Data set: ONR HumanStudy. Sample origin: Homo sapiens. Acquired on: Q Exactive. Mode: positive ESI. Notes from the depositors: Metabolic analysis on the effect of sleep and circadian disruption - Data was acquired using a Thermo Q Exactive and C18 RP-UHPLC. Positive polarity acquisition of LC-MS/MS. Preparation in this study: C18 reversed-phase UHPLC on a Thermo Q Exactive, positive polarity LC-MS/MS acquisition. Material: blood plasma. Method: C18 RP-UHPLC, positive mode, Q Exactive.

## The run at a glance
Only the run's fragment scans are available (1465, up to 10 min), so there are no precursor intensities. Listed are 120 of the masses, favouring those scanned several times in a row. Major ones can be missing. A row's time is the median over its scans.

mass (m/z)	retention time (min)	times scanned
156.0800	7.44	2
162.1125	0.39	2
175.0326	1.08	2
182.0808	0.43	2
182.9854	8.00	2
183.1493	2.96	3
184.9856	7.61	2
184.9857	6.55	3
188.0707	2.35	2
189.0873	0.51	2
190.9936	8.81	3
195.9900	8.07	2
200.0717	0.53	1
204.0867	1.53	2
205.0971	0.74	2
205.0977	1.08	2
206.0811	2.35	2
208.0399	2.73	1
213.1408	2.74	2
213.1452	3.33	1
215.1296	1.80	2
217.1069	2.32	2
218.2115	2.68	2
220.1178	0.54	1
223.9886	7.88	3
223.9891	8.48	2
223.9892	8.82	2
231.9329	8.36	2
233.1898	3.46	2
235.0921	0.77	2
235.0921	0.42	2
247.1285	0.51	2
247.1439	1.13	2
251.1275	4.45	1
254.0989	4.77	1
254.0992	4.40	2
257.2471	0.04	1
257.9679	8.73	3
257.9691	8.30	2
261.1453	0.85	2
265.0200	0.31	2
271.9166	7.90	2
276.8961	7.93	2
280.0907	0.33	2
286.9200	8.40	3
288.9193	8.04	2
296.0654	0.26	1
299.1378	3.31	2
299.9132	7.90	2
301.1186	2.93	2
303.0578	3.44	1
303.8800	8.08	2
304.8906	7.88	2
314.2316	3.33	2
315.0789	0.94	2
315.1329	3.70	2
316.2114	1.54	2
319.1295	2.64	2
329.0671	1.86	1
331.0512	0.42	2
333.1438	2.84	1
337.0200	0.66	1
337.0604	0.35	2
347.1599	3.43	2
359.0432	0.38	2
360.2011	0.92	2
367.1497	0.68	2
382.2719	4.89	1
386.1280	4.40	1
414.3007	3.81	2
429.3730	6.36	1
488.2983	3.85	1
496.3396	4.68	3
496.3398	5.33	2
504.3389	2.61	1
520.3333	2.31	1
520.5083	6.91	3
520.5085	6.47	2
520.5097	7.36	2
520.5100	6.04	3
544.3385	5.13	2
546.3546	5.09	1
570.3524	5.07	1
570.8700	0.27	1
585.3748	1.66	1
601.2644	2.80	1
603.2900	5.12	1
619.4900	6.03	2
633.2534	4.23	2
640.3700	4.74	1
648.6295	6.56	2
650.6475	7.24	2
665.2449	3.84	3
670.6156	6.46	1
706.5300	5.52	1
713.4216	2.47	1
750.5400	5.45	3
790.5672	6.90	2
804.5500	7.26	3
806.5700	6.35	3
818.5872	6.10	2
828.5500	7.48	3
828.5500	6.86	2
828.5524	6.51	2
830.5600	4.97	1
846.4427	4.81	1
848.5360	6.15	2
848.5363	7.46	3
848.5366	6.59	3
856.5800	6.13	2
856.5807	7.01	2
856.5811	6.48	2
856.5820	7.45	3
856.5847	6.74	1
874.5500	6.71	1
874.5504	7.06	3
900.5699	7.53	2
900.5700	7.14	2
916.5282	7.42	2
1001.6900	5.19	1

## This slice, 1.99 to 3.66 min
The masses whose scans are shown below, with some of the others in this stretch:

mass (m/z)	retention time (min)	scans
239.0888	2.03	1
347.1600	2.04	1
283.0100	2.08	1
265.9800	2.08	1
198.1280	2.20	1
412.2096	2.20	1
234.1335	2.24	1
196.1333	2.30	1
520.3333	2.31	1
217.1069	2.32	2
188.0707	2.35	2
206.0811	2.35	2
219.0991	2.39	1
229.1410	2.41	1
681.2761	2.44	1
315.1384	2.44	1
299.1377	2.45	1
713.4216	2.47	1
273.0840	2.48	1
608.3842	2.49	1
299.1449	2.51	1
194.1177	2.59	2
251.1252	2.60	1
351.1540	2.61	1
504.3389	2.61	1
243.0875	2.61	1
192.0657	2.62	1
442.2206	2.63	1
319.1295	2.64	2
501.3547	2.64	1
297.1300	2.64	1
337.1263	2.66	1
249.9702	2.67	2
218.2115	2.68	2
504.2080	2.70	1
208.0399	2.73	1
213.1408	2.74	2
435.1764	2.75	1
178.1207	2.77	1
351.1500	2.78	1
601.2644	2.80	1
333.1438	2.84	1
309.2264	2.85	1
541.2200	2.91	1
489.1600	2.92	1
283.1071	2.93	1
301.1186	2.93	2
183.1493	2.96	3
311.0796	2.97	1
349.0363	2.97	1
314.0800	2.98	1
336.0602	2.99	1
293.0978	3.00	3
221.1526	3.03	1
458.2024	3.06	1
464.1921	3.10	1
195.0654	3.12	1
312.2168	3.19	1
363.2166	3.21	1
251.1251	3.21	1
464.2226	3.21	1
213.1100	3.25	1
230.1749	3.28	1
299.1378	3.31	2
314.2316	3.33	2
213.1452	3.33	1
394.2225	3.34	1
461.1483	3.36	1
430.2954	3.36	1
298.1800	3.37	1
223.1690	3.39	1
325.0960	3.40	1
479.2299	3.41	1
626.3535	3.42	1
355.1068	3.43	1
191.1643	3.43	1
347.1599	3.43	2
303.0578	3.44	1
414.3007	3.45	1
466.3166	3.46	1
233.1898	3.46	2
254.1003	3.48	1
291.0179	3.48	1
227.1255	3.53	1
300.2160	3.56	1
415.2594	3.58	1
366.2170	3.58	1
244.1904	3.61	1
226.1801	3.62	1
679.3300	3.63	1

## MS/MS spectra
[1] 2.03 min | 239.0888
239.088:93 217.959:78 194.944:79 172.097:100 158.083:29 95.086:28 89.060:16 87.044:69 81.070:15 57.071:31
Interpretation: Tentative composition C10H16NaO5+. This ion alone may not settle the call. Some main peaks are unassigned, so the spectrum may be mixed.

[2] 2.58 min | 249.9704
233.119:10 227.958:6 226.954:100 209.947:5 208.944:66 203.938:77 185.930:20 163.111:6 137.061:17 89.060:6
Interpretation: Reads as inorganic or metal-containing ion. (p = 0.80)

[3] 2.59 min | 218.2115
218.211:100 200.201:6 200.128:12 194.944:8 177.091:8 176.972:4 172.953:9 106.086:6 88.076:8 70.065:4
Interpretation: Tentative composition C12H28NO2+. A better scan would help confirm this.

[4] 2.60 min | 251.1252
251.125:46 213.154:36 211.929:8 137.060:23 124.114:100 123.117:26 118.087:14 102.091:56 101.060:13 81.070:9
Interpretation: Tentative composition C12H20NaO4+. The call may need more than this one scan. Some main peaks are unassigned, so the spectrum may be mixed.

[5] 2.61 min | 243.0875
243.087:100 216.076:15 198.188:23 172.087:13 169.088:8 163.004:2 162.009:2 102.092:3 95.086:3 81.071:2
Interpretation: C12H10N4O2, seen as [M+H]+; assigned to lumichrome, Cc1cc2nc3[nH]c(=O)[nH]c(=O)c3nc2cc1C.

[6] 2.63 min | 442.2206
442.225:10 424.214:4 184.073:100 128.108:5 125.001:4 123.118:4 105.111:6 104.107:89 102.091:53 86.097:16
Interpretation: A weak lead: LPC 10:1;O2, C18H36NO9P, [M+H]+. (p = 0.58).
Annotated peaks:
- 86.097 C5H12N+
- 102.091 C5H12NO+
- 104.107 C5H14NO+
- 184.073 C5H15NO4P+

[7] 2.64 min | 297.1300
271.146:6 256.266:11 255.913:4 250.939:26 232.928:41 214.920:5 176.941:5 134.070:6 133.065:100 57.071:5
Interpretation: C13H22NaO6+; most likely C13H22O6 as [M+Na]+. No structure assigned. This ion alone may not settle the call. (p = 0.87).
Annotated peaks:
- 57.071 C4H9+
- 133.065 C9H9O+

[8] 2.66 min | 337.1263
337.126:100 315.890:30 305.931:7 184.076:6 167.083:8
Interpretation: Ion formula C15H22NaO7+; adduct and structure open. This ion alone may not settle the call.

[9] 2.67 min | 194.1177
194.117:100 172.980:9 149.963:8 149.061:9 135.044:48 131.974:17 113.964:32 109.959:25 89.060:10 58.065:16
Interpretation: Tentative composition C11H16NO2+.

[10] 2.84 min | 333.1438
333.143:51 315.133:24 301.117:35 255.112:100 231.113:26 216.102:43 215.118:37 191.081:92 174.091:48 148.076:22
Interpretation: C17H21N2O5+; most likely C17H20N2O5 as [M+H]+. No structure assigned. (p = 0.94).
Annotated peaks:
- 148.076 C9H10NO+
- 174.091 C11H12NO+
- 191.081 C10H11N2O2+
- 215.118 C13H15N2O+
- 216.102 C13H14NO2+
- 231.113 C13H15N2O2+
- 255.112 C15H15N2O2+ (loss of C2H6O3)
- 301.117 C16H17N2O4+ (loss of CH4O)
- 315.133 C17H19N2O4+ (loss of H2O)
- 333.143 precursor

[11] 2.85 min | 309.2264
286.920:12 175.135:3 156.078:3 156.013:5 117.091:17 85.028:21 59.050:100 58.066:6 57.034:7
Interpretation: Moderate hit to PPG (5), CC(O)COC(C)COC(C)COC(C)COC(C)CO; C15H32O6 as [M+H]+. The formula is firmer than the structure.
Annotated peaks:
- 57.034 C3H5O+
- 59.050 C3H7O+
- 117.091 C6H13O2+

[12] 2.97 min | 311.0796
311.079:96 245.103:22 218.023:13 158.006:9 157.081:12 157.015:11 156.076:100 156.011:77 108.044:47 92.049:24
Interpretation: Sulfadimethoxine, C12H14N4O4S, [M+H]+, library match (level 2). SMILES COc1cc(NS(=O)(=O)c2ccc(N)cc2)nc(OC)n1 The spectrum does not separate it from Sulfadoxine (COc1ncnc(NS(=O)(=O)c2ccc(N)cc2)c1OC).
Annotated peaks:
- 92.049 C6H6N+
- 108.044 C6H6NO+
- 156.011 C6H6NO2S+
- 156.076 C6H10N3O2+
- 218.023 C6H8N3O4S+ (loss of C6H7N)
- 245.103 C12H13N4O2+ (loss of H2O2S)
- 311.079 precursor

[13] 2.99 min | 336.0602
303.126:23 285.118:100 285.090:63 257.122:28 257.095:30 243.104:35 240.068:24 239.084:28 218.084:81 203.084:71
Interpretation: No confident formula. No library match.

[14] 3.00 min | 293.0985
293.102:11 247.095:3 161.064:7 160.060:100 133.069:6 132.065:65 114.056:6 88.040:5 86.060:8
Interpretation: EDTA, C10H16N2O8, [M+H]+, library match (level 2). SMILES O=C(O)CN(CCN(CC(=O)O)CC(=O)O)CC(=O)O.
Annotated peaks:
- 86.060 C4H8NO+
- 88.040 C3H6NO2+
- 132.065 C5H10NO3+
- 160.060 C6H10NO4+ from *CCN(CC(=O)O)CC(=O)O

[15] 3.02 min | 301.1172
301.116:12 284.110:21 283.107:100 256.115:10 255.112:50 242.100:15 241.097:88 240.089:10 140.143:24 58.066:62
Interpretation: C16H17N2O4+; most likely C16H16N2O4 as [M+H]+. No structure assigned. (p = 0.95).
Annotated peaks:
- 58.066 C3H8N+
- 241.097 C14H13N2O2+ (loss of C2H4O2)
- 255.112 C15H15N2O2+ (loss of CH2O2)
- 283.107 C16H15N2O3+ (loss of H2O)
- 301.116 precursor

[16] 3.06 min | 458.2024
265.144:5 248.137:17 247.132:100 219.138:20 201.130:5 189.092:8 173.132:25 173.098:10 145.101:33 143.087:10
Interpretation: C21H32NO10+; most likely C21H28O10 as [M+NH4]+. No structure assigned. (p = 0.96).
Annotated peaks:
- 145.101 C11H13+
- 173.132 C13H17+
- 219.138 C14H19O2+
- 247.132 C15H19O3+
- 265.144 C15H21O4+

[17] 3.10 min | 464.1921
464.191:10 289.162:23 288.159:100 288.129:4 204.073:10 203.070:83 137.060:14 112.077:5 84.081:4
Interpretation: C23H30NO9+; most likely C23H29NO9 as [M+H]+. No structure assigned. (p = 0.97). Likely class: Organooxygen compounds.
Ranked candidates for C23H29NO9 [M+H]+:
- COc1cc(C=CC=CC(=O)N2CCCCC2)ccc1OC1OC(C(=O)O)C(O)C(O)C1O (in silico) (0.21)
- COc1ccc(C=CC=CC(=O)N2CCCCC2)cc1OC1OC(C(=O)O)C(O)C(O)C1O (in silico) (0.03)
- none of these (0.76)
Annotated peaks:
- 137.060 C8H9O2+
- 203.070 C12H11O3+
- 288.129 C9H22NO9+
- 288.159 C17H22NO3+
- 464.191 precursor

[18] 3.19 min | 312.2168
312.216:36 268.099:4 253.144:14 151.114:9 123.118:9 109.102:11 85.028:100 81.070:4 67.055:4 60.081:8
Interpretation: Lipid: CAR 10:2 (C17H29NO4, [M+H]+).
Annotated peaks:
- 60.081 C3H10N+
- 81.070 C6H9+
- 85.028 C4H5O2+
- 253.144 C14H21O4+ (loss of C3H9N)
- 312.216 precursor

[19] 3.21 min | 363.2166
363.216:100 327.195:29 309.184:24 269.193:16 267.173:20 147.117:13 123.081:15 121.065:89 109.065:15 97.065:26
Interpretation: [M+H]+ of Hydrocortisone (C21H30O5); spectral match. C(=O)(CO)C1(O)CCC2C3CCC4=CC(=O)CCC4(C)C3C(O)CC21C.
Annotated peaks:
- 97.065 C6H9O+
- 109.065 C7H9O+
- 121.065 C8H9O+
- 123.081 C8H11O+
- 147.117 C11H15+
- 267.173 C19H23O+
- 309.184 C21H25O2+ (loss of 3 H2O)
- 327.195 C21H27O3+ (loss of 2 H2O)
- 363.216 precursor

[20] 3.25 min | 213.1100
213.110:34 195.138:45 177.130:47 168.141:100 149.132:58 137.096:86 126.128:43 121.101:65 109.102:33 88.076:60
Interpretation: By mass alone: 88.076 C4H10NO+. No confident formula. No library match.

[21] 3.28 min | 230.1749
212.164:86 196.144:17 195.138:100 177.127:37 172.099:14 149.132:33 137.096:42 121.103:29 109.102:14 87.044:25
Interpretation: Ion formula C12H24NO3+; adduct and structure open. (p = 1.00).
Annotated peaks:
- 87.044 C4H7O2+
- 109.102 C8H13+
- 137.096 C9H13O+
- 149.132 C11H17+
- 177.127 C12H17O+ (loss of 2 H2O + NH3)
- 195.138 C12H19O2+ (loss of H2O + NH3)
- 212.164 C12H22NO2+ (loss of H2O)

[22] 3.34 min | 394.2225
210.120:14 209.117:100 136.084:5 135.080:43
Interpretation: Formula C21H28O6, ion [M+NH4]+. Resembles Bisphenol A bis(2,3-dihydroxypropyl) ether (CC(C)(c1ccc(OCC(O)CO)cc1)c1ccc(OCC(O)CO)cc1) but not peak for peak; possibly an isomer.
Annotated peaks:
- 135.080 C9H11O+
- 209.117 C12H17O3+

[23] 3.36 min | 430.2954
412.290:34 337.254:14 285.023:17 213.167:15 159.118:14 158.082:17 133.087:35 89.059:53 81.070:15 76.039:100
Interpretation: Ion formula C26H40NO4+; adduct and structure open. (p = 0.98).
Annotated peaks:
- 76.039 C2H6NO2+
- 81.070 C6H9+
- 337.254 C24H33O+ (loss of C2H7NO3)

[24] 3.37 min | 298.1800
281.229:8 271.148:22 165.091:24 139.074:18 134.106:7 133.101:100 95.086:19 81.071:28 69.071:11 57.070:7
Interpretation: Tentative composition C19H24NO2+. (p = 0.80).
Annotated peaks:
- 57.070 C4H9+
- 69.071 C5H9+
- 81.071 C6H9+
- 95.086 C7H11+
- 133.101 C10H13+
- 165.091 C10H13O2+

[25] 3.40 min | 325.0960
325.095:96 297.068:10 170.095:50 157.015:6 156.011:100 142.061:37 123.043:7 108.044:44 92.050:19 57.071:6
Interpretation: C13H17N4O4S+; most likely C13H16N4O4S as [M+H]+. No structure assigned. (p = 0.99). Likely class: Benzene and substituted derivatives.
Ranked candidates for C13H16N4O4S [M+H]+:
- CCOc1nc(NS(=O)(=O)c2ccc(N)cc2)cc(OC)n1 (in silico) (0.09)
- CCOc1cc(NS(=O)(=O)c2ccc(N)cc2)nc(OC)n1 (in silico) (0.05)
- CCOc1cc(OC)nc(NS(=O)(=O)c2ccc(N)cc2)n1 (in silico) (0.03)
- none of these (0.83)
Annotated peaks:
- 57.071 C4H9+
- 92.050 C6H6N+
- 108.044 C6H6NO+
- 142.061 C5H8N3O2+
- 156.011 C6H6NO2S+
- 325.095 precursor

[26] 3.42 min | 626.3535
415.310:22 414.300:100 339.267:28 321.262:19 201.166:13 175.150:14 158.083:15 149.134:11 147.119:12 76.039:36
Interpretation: C32H52NO11+; most likely C32H51NO11 as [M+H]+. No structure assigned. (p = 0.95). Likely class: Steroids and steroid derivatives.
Ranked candidates for C32H51NO11 [M+H]+:
- Glycochenodeoxycholic acid 3-glucuronide, CC(CCC(=O)NCC(=O)O)C1CCC2C3C(O)CC4CC(OC5OC(C(=O)O)C(O)C(O)C5O)CCC4(C)C3CCC12C (0.17)
- CC(CCC(=O)NCC(=O)O)C1CCC2C3CCC4CC(OC5OC(C(=O)O)C(O)C(O)C5O)CCC4(C)C3CC(O)C12C (in silico) (0.12)
- none of these (0.71)
Annotated peaks:
- 76.039 C2H6NO2+
- 321.262 C17H37O5+
- 339.267 C24H35O+
- 414.300 C26H40NO3+
- 415.310 C26H41NO3+•

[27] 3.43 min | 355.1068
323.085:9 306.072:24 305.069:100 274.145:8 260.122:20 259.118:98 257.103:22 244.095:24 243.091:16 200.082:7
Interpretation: C14H19N4O5S+; most likely C14H18N4O5S as [M+H]+. No structure assigned. (p = 0.96).
Annotated peaks:
- 200.082 C11H10N3O+
- 243.091 C9H15N4O2S+
- 244.095 C12H12N4O2+•
- 257.103 C13H13N4O2+
- 259.118 C13H15N4O2+ (loss of CH4O3S)
- 305.069 C13H13N4O3S+

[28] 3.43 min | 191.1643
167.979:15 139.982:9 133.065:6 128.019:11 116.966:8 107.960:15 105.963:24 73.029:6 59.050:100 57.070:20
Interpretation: C10H23O3+; most likely C10H22O3 as [M+H]+. No structure assigned. (p = 0.97). Likely class: Organooxygen compounds.
Ranked candidates for C10H22O3 [M+H]+:
- 1-(1-butoxypropan-2-yloxy)propan-2-ol, CCCCOCC(C)OCC(C)O (0.21)
- 3-(3-butoxypropoxy)propan-1-ol, CCCCOCCCOCCCO (in silico) (0.05)
- 2-(2-butoxypropoxy)propan-1-ol, CCCCOC(C)COC(C)CO (0.04)
- none of these (0.70)
Annotated peaks:
- 57.070 C4H9+
- 59.050 C3H7O+
- 73.029 C3H5O2+

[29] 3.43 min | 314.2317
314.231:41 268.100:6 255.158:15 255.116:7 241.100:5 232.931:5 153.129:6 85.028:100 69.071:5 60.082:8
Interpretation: [M+H]+ of CAR 10:1, C17H31NO4 (rule-based lipid annotation).
Annotated peaks:
- 60.082 C3H10N+
- 69.071 C5H9+
- 85.028 C4H5O2+
- 255.158 C14H23O4+ (loss of C3H9N)
- 314.231 precursor

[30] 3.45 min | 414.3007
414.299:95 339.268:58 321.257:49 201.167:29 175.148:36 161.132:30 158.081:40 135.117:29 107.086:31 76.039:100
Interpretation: Ion formula C26H40NO3+; adduct and structure open. (p = 1.00). Likely class: Steroids and steroid derivatives.
Annotated peaks:
- 76.039 C2H6NO2+
- 107.086 C8H11+
- 135.117 C10H15+
- 158.081 C7H12NO3+
- 161.132 C12H17+
- 175.148 C13H19+
- 321.257 C24H33+ (loss of C2H7NO3)
- 339.268 C24H35O+ (loss of C2H5NO2)
- 414.299 precursor

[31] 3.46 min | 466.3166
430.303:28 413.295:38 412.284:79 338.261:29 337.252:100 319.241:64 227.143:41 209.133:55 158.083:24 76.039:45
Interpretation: C26H43NO6, [M+H]+: glycocholic acid or an isomer (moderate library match). CC(CCC(=O)NCC(=O)O)C1CCC2C3C(O)CC4CC(O)CCC4(C)C3CC(O)C12C. Compound class: Lipids and lipid-like molecules / Steroids and steroid derivatives.
Annotated peaks:
- 76.039 C2H6NO2+
- 209.133 C16H17+
- 227.143 C16H19O+
- 319.241 C24H31+
- 337.252 C24H33O+
- 412.284 C26H38NO3+ (loss of 3 H2O)

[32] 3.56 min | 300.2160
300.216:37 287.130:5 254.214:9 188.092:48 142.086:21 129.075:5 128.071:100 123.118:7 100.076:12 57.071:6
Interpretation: C16H30NO4+; most likely C16H29NO4 as [M+H]+. No structure assigned. (p = 0.98).
Ranked candidates for C16H29NO4 [M+H]+:
- 4-(2-ethylhexoxy)-4-oxo-2-pyrrolidin-1-ylbutanoic acid, CCCCC(CC)COC(=O)CC(C(=O)O)N1CCCC1 (0.22)
- CCCCC(CC)COC(=O)CCN1CCCC1C(=O)O (in silico) (0.08)
- none of these (0.70)
Annotated peaks:
- 57.071 C4H9+
- 100.076 C5H10NO+
- 128.071 C6H10NO2+
- 142.086 C7H12NO2+
- 188.092 C8H14NO4+
- 300.216 precursor

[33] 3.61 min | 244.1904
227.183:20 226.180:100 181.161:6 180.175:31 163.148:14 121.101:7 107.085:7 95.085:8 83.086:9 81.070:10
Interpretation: C13H26NO3+; most likely C13H25NO3 as [M+H]+. No structure assigned. (p = 0.98). Likely class: Fatty Acyls.
Ranked candidates for C13H25NO3 [M+H]+:
- 13-amino-13-oxotridecanoic acid, NC(=O)CCCCCCCCCCCC(=O)O (in silico) (0.21)
- none of these (0.79)
Annotated peaks:
- 81.070 C6H9+
- 83.086 C6H11+
- 95.085 C7H11+
- 107.085 C8H11+
- 121.101 C9H13+
- 163.148 C12H19+
- 180.175 C12H22N+ (loss of CH2O2 + H2O)
- 226.180 C13H24NO2+ (loss of H2O)

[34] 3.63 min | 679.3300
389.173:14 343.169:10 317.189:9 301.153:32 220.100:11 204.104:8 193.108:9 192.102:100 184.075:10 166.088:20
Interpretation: Tentative composition C34H48N4NaO9+. This ion alone may not settle the call. (p = 0.57).
Annotated peaks:
- 184.075 C12H10NO+
- 192.102 C11H14NO2+
- 220.100 C15H12N2+•

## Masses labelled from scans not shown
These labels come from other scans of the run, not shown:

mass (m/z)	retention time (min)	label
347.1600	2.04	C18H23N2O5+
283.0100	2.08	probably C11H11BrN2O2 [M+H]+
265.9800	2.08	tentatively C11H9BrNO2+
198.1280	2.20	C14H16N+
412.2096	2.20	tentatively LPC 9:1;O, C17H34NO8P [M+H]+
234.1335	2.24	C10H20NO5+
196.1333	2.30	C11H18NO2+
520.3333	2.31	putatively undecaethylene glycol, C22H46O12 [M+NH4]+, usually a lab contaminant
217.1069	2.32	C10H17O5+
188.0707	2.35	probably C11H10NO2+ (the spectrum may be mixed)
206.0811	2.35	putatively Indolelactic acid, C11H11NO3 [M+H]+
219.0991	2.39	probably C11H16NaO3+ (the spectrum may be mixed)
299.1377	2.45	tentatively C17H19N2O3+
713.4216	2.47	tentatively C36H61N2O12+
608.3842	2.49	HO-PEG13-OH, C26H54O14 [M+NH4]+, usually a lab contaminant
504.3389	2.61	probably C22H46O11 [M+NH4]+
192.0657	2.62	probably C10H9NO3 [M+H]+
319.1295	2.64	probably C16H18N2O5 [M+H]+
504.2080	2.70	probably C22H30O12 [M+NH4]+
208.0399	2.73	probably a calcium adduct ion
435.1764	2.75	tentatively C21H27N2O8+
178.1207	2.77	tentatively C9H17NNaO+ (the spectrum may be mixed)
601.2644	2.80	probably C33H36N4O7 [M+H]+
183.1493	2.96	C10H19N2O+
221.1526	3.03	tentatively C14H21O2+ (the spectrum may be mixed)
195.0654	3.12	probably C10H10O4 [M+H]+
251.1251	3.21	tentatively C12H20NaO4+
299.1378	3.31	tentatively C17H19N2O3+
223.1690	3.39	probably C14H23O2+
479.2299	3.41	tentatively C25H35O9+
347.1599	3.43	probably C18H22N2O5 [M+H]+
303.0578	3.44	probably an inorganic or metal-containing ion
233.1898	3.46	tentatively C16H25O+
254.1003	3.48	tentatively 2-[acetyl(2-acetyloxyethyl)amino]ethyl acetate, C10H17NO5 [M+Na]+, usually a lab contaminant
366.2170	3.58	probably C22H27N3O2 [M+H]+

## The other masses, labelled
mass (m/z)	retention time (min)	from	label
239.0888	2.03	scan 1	tentatively C10H16NaO5+ (the spectrum may be mixed)
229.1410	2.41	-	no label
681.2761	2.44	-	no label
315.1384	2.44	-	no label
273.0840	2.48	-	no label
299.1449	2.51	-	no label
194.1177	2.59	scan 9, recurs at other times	tentatively C11H16NO2+ (perhaps background, or a peak's tail)
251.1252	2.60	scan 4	tentatively C12H20NaO4+ (the spectrum may be mixed)
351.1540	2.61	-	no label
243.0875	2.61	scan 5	likely lumichrome, C12H10N4O2 [M+H]+
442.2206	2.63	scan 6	tentatively LPC 10:1;O2, C18H36NO9P [M+H]+
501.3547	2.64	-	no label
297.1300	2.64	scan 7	probably C13H22O6 [M+Na]+
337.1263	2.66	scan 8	probably C15H22NaO7+
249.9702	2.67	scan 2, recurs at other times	probably an inorganic or metal-containing ion (perhaps background, or a peak's tail)
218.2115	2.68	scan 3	tentatively C12H28NO2+
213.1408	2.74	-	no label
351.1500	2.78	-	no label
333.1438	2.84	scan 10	probably C17H20N2O5 [M+H]+
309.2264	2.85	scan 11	tentatively PPG (5) or an isomer, C15H32O6 [M+H]+, usually a lab contaminant
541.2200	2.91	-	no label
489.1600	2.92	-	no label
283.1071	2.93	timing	probably [M+H-H2O]+ of the molecule that gives 301.1186 (C16H16N2O4)
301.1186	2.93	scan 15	probably C16H16N2O4 [M+H]+
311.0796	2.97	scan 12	putatively Sulfadimethoxine or an isomer, C12H14N4O4S [M+H]+, often an added standard
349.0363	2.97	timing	probably [M+K]+ of the molecule that gives 311.0796 (putatively Sulfadimethoxine or an isomer), often an added standard
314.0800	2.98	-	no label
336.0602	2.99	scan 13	no label
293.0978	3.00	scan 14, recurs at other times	putatively EDTA, C10H16N2O8 [M+H]+, usually a lab contaminant (perhaps background, or a peak's tail)
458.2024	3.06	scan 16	probably C21H28O10 [M+NH4]+
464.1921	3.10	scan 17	probably C23H29NO9 [M+H]+
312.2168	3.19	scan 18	CAR 10:2, C17H29NO4 [M+H]+
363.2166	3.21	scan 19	putatively Hydrocortisone, C21H30O5 [M+H]+
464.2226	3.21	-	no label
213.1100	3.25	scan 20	no label
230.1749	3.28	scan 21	C12H24NO3+
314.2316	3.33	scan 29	CAR 10:1, C17H31NO4 [M+H]+
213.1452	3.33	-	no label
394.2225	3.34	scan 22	tentatively Bisphenol A bis(2,3-dihydroxypropyl) ether or an isomer, C21H28O6 [M+NH4]+, usually a lab contaminant
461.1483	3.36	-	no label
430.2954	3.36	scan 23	C26H40NO4+
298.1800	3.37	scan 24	tentatively C19H24NO2+
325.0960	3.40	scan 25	probably C13H16N4O4S [M+H]+
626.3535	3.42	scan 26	probably C32H51NO11 [M+H]+
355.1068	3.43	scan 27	probably C14H18N4O5S [M+H]+
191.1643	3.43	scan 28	probably C10H22O3 [M+H]+
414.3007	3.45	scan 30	C26H40NO3+
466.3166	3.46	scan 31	tentatively glycocholic acid or an isomer, C26H43NO6 [M+H]+
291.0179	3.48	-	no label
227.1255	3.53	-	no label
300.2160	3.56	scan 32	probably C16H29NO4 [M+H]+
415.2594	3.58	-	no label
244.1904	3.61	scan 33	probably C13H25NO3 [M+H]+
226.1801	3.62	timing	probably [M+H-H2O]+ of the molecule that gives 244.1904 (C13H25NO3)
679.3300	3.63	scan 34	tentatively C34H48N4NaO9+

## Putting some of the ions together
- At 2.93 min, 2 masses probably come from one molecule, C16H16N2O4: 301.1186 [M+H]+ and 283.1071 [M+H-H2O]+.
- At 2.97 min, 2 masses probably come from one molecule, putatively Sulfadimethoxine or an isomer (C12H14N4O4S), often an added standard: 311.0796 [M+H]+ and 349.0363 [M+K]+.
- At 3.61 min, 2 masses probably come from one molecule, C13H25NO3: 244.1904 [M+H]+ and 226.1801 [M+H-H2O]+.